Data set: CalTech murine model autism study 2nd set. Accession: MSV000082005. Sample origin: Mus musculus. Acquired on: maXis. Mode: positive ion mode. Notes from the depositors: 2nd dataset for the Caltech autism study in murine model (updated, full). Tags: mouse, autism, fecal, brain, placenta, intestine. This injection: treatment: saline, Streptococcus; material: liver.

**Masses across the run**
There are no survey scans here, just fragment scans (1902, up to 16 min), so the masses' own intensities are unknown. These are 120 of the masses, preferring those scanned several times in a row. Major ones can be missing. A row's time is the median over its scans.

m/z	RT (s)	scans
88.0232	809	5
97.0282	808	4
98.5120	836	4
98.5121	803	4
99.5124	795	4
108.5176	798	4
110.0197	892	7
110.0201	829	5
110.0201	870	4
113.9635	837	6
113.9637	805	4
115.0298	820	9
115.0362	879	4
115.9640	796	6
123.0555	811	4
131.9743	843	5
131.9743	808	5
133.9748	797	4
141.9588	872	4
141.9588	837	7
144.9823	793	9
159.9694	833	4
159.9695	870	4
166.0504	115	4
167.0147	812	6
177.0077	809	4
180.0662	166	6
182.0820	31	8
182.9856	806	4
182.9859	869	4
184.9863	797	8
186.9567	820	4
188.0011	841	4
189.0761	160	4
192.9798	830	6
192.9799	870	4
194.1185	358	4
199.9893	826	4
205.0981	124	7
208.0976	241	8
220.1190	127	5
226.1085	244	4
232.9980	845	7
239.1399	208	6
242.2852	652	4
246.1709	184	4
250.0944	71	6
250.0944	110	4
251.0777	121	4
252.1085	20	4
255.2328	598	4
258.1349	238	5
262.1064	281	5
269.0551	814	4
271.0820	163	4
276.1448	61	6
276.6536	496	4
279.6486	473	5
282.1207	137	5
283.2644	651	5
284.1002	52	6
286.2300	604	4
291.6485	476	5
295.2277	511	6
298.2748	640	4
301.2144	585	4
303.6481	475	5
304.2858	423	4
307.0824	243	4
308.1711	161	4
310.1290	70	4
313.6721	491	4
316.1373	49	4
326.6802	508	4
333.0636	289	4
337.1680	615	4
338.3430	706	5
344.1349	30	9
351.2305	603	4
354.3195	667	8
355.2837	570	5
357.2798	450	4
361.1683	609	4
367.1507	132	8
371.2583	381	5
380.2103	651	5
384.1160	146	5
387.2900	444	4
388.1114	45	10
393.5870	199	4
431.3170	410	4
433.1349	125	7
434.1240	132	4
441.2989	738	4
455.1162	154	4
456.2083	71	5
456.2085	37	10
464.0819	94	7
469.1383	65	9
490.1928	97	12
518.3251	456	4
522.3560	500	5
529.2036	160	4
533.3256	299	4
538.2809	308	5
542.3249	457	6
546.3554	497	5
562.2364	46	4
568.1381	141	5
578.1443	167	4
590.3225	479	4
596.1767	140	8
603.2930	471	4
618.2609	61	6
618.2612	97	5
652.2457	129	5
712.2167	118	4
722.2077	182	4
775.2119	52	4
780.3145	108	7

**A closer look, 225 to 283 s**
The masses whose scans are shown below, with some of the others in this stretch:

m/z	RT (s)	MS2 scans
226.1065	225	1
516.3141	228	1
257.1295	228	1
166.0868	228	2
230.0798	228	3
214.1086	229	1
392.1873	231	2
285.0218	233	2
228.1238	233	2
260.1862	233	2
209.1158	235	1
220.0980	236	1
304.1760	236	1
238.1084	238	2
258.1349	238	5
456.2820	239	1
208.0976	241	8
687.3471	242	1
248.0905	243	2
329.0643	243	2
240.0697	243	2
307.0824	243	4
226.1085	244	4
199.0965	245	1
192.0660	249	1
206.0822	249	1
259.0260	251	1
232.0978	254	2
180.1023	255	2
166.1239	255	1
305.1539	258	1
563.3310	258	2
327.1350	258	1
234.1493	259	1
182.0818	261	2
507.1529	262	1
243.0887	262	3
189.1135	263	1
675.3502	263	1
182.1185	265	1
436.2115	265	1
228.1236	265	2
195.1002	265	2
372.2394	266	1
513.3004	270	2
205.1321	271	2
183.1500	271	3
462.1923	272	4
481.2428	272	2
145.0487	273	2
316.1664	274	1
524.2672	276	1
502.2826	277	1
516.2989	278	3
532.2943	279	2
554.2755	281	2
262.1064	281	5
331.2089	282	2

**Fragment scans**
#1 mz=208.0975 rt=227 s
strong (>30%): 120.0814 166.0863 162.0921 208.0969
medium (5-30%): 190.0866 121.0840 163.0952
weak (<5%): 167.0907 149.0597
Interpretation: N-acetylphenylalanine, C11H13NO3, [M+H]+, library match (level 2). SMILES C(C)(=O)NC(Cc1ccccc1)C(=O)O Stereochemistry is not determined. (Organic acids and derivatives > Carboxylic acids and derivatives).
Fragment ions:
- m/z 208.0969 C11H14NO3+ precursor
- m/z 190.0866 C11H12NO2+ (loss of H2O)
- m/z 166.0863 C9H12NO2+ (loss of C2H2O)
- m/z 162.0921 C10H12NO+ (loss of CH2O2)
- m/z 149.0597 C9H9O2+ (piece *C(Cc1ccccc1)C(=O)O)
- m/z 120.0814 C8H10N+ phenylalanine immonium

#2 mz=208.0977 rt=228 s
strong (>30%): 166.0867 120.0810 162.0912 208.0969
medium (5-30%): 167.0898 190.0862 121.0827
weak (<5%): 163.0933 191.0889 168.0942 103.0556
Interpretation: Putatively N-acetylphenylalanine (C11H13NO3, [M+H]+): CC(=O)NC(Cc1ccccc1)C(=O)O. (Carboxylic acids and derivatives).
Fragment ions:
- m/z 208.0969 C11H14NO3+ precursor
- m/z 190.0862 C11H12NO2+ (loss of H2O)
- m/z 166.0867 C9H12NO2+ (loss of C2H2O)
- m/z 162.0912 C10H12NO+ (loss of CH2O2)
- m/z 120.0810 C8H10N+ phenylalanine immonium

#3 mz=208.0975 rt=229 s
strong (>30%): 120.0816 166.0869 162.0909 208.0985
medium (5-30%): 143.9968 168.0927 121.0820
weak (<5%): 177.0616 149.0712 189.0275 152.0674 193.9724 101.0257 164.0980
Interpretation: [M+H]+ of N-acetylphenylalanine (C11H13NO3); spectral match. CC(=O)NC(Cc1ccccc1)C(=O)O. Belongs to Organic acids and derivatives > Carboxylic acids and derivatives.
Fragment ions:
- m/z 208.0985 C11H14NO3+ precursor
- m/z 166.0869 C9H12NO2+ (loss of C2H2O)
- m/z 162.0909 C10H12NO+ (loss of CH2O2)
- m/z 120.0816 C8H10N+ phenylalanine immonium

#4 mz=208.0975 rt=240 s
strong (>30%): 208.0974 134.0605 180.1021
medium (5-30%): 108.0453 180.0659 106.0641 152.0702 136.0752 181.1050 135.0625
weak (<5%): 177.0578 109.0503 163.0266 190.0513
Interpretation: Composition C11H14NO3+; not identified further. Estimated probability 1.00.
Fragment ions:
- m/z 208.0974 C11H14NO3+ precursor
- m/z 180.1021 C10H14NO2+ (loss of CO)
- m/z 180.0659 C9H10NO3+ (loss of C2H4)
- m/z 152.0702 C8H10NO2+ (loss of C3H4O)
- m/z 136.0752 C8H10NO+ (loss of C3H4O2)
- m/z 134.0605 C8H8NO+ (loss of C3H6O2)
- m/z 108.0453 C6H6NO+ (loss of C5H8O2)

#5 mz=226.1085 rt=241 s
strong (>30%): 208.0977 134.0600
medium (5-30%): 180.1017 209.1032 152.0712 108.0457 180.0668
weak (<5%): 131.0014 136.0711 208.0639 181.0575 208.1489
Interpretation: C11H16NO4+; most likely C11H15NO4 as [M+H]+. No structure assigned. Estimated probability 0.98.
Fragment ions:
- m/z 208.0977 C11H14NO3+ (loss of H2O)
- m/z 180.1017 C10H14NO2+ (loss of CH2O2)
- m/z 180.0668 C9H10NO3+ (loss of C2H6O)
- m/z 152.0712 C8H10NO2+ (loss of C3H6O2)
- m/z 134.0600 C8H8NO+ (loss of C3H8O3)
Candidates for C11H15NO4 [M+H]+, with the chance of each:
- CCOC(=O)C(C)n1c(C=O)ccc1CO (in silico) 0.15
- not listed 0.85

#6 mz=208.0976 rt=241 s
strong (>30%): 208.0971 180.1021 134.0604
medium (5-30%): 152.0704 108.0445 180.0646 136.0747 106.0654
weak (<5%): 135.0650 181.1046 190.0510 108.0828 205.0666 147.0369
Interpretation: Composition C11H14NO3+; not identified further. Estimated probability 1.00.
Fragment ions:
- m/z 208.0971 C11H14NO3+ precursor
- m/z 180.1021 C10H14NO2+ (loss of CO)
- m/z 152.0704 C8H10NO2+ (loss of C3H4O)
- m/z 134.0604 C8H8NO+ (loss of C3H6O2)
- m/z 108.0445 C6H6NO+ (loss of C5H8O2)
- m/z 106.0654 C7H8N+ (loss of C4H6O3)

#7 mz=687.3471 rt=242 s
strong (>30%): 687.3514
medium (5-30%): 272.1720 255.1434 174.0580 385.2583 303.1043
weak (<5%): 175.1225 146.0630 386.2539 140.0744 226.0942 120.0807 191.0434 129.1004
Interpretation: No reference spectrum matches. No confident formula. Low-mass fragments fit 120.0807 C8H10N+.

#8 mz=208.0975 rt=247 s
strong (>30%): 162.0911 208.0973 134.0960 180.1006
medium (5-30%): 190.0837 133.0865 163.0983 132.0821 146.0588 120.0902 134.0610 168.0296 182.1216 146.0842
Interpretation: Composition C11H14NO3+; not identified further. Estimated probability 0.99.
Fragment ions:
- m/z 208.0973 C11H14NO3+ precursor
- m/z 162.0911 C10H12NO+ (loss of CH2O2)
- m/z 134.0960 C9H12N+ (loss of C2H2O3)
- m/z 134.0610 C8H8NO+ (loss of C3H6O2)

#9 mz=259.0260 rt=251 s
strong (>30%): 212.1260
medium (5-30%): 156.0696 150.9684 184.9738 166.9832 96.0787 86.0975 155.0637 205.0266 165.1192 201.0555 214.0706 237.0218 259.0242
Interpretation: Best ion formula, uncertain: C13H8ClN2O2+. This scan alone may not settle the call. Much of the strong signal is not assigned to this ion.

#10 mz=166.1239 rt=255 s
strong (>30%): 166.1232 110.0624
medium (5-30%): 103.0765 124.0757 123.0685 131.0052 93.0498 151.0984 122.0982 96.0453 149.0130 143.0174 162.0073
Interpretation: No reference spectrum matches. No confident formula. Neutral losses: C3H6 to 124.0757. Low-mass fragments fit 96.0453 C5H6NO+.

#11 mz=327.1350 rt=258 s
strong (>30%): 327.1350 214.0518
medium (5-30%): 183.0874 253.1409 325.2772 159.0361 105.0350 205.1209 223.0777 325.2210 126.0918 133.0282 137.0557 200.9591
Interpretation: Best ion formula, uncertain: C13H24N2NaO4S+. Another ion of the same compound would help confirm this. Estimated probability 0.63.
Fragment ions:
- m/z 327.1350 C13H24N2NaO4S+ precursor
- m/z 253.1409 C12H22NaO4+ (loss of CH2N2S)
- m/z 223.0777 C10H16NaO2S+ (loss of C3H8N2O2)
- m/z 214.0518 C7H13NNaO3S+ (loss of C6H11NO)
- m/z 205.1209 C11H18NaO2+ (loss of C2H6N2O2S)
- m/z 137.0557 C3H9N2O4+ (loss of C10H15NaS)
- m/z 133.0282 C8H5O2+
- m/z 126.0918 C7H12NO+

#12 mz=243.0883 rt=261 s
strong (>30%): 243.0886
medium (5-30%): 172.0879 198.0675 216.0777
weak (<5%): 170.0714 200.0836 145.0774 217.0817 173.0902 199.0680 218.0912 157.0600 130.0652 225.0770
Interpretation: Level 2: lumichrome | C12H10N4O2 | [M+H]+ | Cc1cc2nc3[nH]c(=O)[nH]c(=O)c3nc2cc1C. Compound class: Pteridines and derivatives.
Fragment ions:
- m/z 243.0886 C12H11N4O2+ precursor
- m/z 225.0770 C12H9N4O+ (loss of H2O)
- m/z 216.0777 C11H10N3O2+ (loss of HCN)
- m/z 198.0675 C11H8N3O+ (loss of CH3NO)
- m/z 172.0879 C10H10N3+ (loss of C2HNO2)
- m/z 170.0714 C10H8N3+ (loss of C2H3NO2)
- m/z 130.0652 C9H8N+ (loss of C3H3N3O2)

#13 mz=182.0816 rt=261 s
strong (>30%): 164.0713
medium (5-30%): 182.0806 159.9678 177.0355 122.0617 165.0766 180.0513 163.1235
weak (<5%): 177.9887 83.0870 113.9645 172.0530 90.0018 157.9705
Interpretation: C9H12NO3+; most likely C9H11NO3 as [M+H]+. No structure assigned. Estimated probability 0.76.
Fragment ions:
- m/z 182.0806 C9H12NO3+ precursor
- m/z 164.0713 C9H10NO2+ (loss of H2O)

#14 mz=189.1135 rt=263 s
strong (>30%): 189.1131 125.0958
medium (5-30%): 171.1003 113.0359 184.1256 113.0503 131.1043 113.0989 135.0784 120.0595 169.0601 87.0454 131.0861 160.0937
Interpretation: Composition C9H17O4+; not identified further. This scan alone may not settle the call.

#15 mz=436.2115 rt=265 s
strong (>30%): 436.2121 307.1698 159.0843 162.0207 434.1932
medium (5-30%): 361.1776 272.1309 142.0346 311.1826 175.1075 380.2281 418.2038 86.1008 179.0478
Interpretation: C18H34N3O7S+; most likely C18H33N3O7S as [M+H]+. No structure assigned. Estimated probability 0.83. Class: Carboxylic acids and derivatives. This scan alone may not settle the call.
Fragment ions:
- m/z 436.2121 C18H34N3O7S+ precursor
- m/z 311.1826 C12H27N2O7+ (loss of C6H7NS)
- m/z 307.1698 C13H27N2O4S+ (loss of C5H7NO3)
- m/z 272.1309 C13H22NO3S+ (loss of C5H12N2O4)
- m/z 175.1075 C7H15N2O3+
- m/z 159.0843 C8H15OS+
- m/z 142.0346 C2H8NO6+

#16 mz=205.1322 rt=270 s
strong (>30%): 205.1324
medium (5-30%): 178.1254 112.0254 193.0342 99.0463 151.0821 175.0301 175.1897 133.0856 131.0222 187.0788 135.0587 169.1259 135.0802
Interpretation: Best ion formula, uncertain: C10H18N2NaO+. This scan alone may not settle the call.

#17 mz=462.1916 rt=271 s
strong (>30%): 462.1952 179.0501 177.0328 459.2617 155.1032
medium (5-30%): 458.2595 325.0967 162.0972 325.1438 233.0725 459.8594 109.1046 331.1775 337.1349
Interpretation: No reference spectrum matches. No confident formula.

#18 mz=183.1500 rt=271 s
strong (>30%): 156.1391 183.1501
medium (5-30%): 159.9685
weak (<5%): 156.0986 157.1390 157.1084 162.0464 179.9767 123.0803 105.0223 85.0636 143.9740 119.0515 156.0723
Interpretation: C10H19N2O+; most likely C10H18N2O as [M+H]+. No structure assigned. This scan alone may not settle the call. Estimated probability 0.91.
Fragment ions:
- m/z 183.1501 C10H19N2O+ precursor
- m/z 156.1391 C9H18NO+ (loss of HCN)

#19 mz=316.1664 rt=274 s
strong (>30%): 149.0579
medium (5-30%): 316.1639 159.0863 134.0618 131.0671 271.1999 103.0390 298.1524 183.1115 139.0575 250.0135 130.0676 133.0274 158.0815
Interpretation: C17H22N3O3+; most likely C17H21N3O3 as [M+H]+. No structure assigned.

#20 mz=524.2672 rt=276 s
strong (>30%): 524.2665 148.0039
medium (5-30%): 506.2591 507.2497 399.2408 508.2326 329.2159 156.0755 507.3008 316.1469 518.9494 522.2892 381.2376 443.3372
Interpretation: Best ion formula, uncertain: C25H43NNaO7S+.

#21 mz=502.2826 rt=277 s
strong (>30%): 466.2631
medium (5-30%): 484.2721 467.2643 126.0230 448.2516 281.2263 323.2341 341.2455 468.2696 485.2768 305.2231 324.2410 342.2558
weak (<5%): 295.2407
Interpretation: C25H44NO7S+; most likely C25H43NO7S as [M+H]+. No structure assigned. Estimated probability 0.97. Class: Steroids and steroid derivatives.
Fragment ions:
- m/z 484.2721 C25H42NO6S+ (loss of H2O)
- m/z 466.2631 C25H40NO5S+ (loss of 2 H2O)
- m/z 448.2516 C25H38NO4S+ (loss of 3 H2O)
- m/z 126.0230 C2H8NO3S+
Candidates for C25H43NO7S [M+H]+, with the chance of each:
- CC(CC(=O)NCCS(=O)(=O)O)C1CCC2C3C(O)C(O)C4CC(O)CCC4(C)C3CCC12C (in silico) 0.14
- CC(CC(=O)NCCS(=O)(=O)O)C1CCC2C3C(O)CC4CC(O)CCC4(C)C3CC(O)C12C 0.06
- not listed 0.80

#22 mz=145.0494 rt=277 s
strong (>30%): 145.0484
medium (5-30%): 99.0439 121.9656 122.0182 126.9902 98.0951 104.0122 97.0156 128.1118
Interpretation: Best ion formula, uncertain: C6H9O4+.

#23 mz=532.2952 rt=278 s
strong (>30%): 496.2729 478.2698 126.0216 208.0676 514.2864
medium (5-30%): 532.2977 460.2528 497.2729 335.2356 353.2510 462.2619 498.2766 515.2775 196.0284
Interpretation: C26H46NO8S+; most likely C26H45NO8S as [M+H]+. No structure assigned. Estimated probability 0.92. Class: Steroids and steroid derivatives.
Fragment ions:
- m/z 514.2864 C26H44NO7S+ (loss of H2O)
- m/z 496.2729 C26H42NO6S+ (loss of 2 H2O)
- m/z 460.2528 C26H38NO4S+
- m/z 353.2510 C21H37O2S+ (loss of C5H9NO6)
- m/z 196.0284 C5H10NO5S+
- m/z 126.0216 C2H8NO3S+

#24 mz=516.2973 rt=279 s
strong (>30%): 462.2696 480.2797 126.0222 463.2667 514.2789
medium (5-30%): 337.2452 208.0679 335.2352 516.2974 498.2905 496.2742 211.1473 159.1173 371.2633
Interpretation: Best ion formula, uncertain: C29H42NO7+.

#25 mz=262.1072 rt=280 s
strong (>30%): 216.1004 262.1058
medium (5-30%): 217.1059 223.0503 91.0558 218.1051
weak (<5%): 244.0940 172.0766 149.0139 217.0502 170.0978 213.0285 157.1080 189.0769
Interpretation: Best ion formula, uncertain: C14H16NO4+.

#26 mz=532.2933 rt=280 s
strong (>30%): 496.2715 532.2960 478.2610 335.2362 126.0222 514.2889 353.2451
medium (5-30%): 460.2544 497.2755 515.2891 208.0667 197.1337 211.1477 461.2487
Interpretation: C26H46NO8S+; most likely C26H45NO8S as [M+H]+. No structure assigned. Estimated probability 0.90. Class: Steroids and steroid derivatives. This scan alone may not settle the call.
Fragment ions:
- m/z 532.2960 C26H46NO8S+ precursor
- m/z 496.2715 C26H42NO6S+ (loss of 2 H2O)
- m/z 460.2544 C26H38NO4S+
- m/z 335.2362 C24H31O+
- m/z 211.1477 C16H19+
- m/z 197.1337 C15H17+
- m/z 126.0222 C2H8NO3S+

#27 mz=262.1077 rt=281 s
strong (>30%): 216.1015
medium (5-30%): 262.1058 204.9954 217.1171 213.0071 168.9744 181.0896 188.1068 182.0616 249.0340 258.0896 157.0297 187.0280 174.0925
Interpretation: Composition C14H16NO4+; not identified further. Estimated probability 0.90.
Fragment ions:
- m/z 262.1058 C14H16NO4+ precursor
- m/z 216.1015 C13H14NO2+ (loss of CH2O2)
- m/z 188.1068 C12H14NO+ (loss of C2H2O3)
- m/z 181.0896 C13H11N+•
- m/z 174.0925 C11H12NO+ (loss of C3H4O3)

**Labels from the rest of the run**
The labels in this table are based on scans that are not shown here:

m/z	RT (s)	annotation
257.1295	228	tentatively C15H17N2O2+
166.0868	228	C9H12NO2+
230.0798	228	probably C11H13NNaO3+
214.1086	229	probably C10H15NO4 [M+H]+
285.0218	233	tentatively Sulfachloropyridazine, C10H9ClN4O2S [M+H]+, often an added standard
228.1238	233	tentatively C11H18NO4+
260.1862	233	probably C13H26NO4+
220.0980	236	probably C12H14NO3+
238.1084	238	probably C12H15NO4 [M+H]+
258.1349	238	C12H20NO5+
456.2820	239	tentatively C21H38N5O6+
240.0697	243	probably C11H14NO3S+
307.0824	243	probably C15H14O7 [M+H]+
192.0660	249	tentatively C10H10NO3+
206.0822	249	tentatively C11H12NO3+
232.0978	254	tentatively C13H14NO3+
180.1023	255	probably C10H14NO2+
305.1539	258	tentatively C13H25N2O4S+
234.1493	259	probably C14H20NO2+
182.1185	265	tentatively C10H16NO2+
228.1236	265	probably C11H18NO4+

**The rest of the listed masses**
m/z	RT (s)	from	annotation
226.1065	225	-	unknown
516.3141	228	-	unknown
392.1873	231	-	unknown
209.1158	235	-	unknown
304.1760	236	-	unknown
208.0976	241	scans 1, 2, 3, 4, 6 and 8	putatively N-acetylphenylalanine, C11H13NO3 [M+H]+
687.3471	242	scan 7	unknown
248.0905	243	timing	probably [M+Na]+ of the molecule that gives 226.1085 (C11H15NO4)
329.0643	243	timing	probably [M+Na]+ of the molecule that gives 307.0824 (C15H14O7)
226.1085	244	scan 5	probably C11H15NO4 [M+H]+
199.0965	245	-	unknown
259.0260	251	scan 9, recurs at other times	tentatively C13H8ClN2O2+ (the spectrum may be mixed) (perhaps background, or a peak's tail)
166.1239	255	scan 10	unknown
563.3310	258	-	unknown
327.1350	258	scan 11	tentatively C13H24N2NaO4S+
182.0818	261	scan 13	probably C9H11NO3 [M+H]+
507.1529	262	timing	probably [2M+Na]+ of the molecule that gives 243.0887 (putatively lumichrome)
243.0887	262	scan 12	putatively lumichrome, C12H10N4O2 [M+H]+
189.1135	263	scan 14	probably C9H17O4+
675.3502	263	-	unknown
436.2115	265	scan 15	probably C18H33N3O7S [M+H]+
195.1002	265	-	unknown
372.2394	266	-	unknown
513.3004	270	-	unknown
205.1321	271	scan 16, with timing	probably [M+Na]+ of the molecule that gives 183.1500 (C10H18N2O)
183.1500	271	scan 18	probably C10H18N2O [M+H]+
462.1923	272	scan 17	unknown
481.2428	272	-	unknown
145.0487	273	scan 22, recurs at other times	tentatively C6H9O4+ (perhaps background, or a peak's tail)
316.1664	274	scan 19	probably C17H21N3O3 [M+H]+
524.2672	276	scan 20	tentatively C25H43NNaO7S+
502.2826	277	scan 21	probably C25H43NO7S [M+H]+
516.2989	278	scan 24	tentatively C29H42NO7+
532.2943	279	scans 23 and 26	probably C26H45NO8S [M+H]+
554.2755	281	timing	probably [M+Na]+ of the molecule that gives 532.2943 (C26H45NO8S)
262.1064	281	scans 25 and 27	tentatively C14H16NO4+
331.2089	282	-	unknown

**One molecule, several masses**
- At 243 s, 2 masses probably come from one molecule, C15H14O7: 307.0824 [M+H]+ and 329.0643 [M+Na]+.
- At 244 s, 2 masses probably come from one molecule, C11H15NO4: 226.1085 [M+H]+ and 248.0905 [M+Na]+.
- At 262 s, 2 masses probably come from one molecule, putatively lumichrome (C12H10N4O2): 243.0887 [M+H]+ and 507.1529 [2M+Na]+.
- At 271 s, 2 masses probably come from one molecule, C10H18N2O: 183.1500 [M+H]+ and 205.1321 [M+Na]+.
- At 279 s, 2 masses probably come from one molecule, C26H45NO8S: 532.2943 [M+H]+ and 554.2755 [M+Na]+.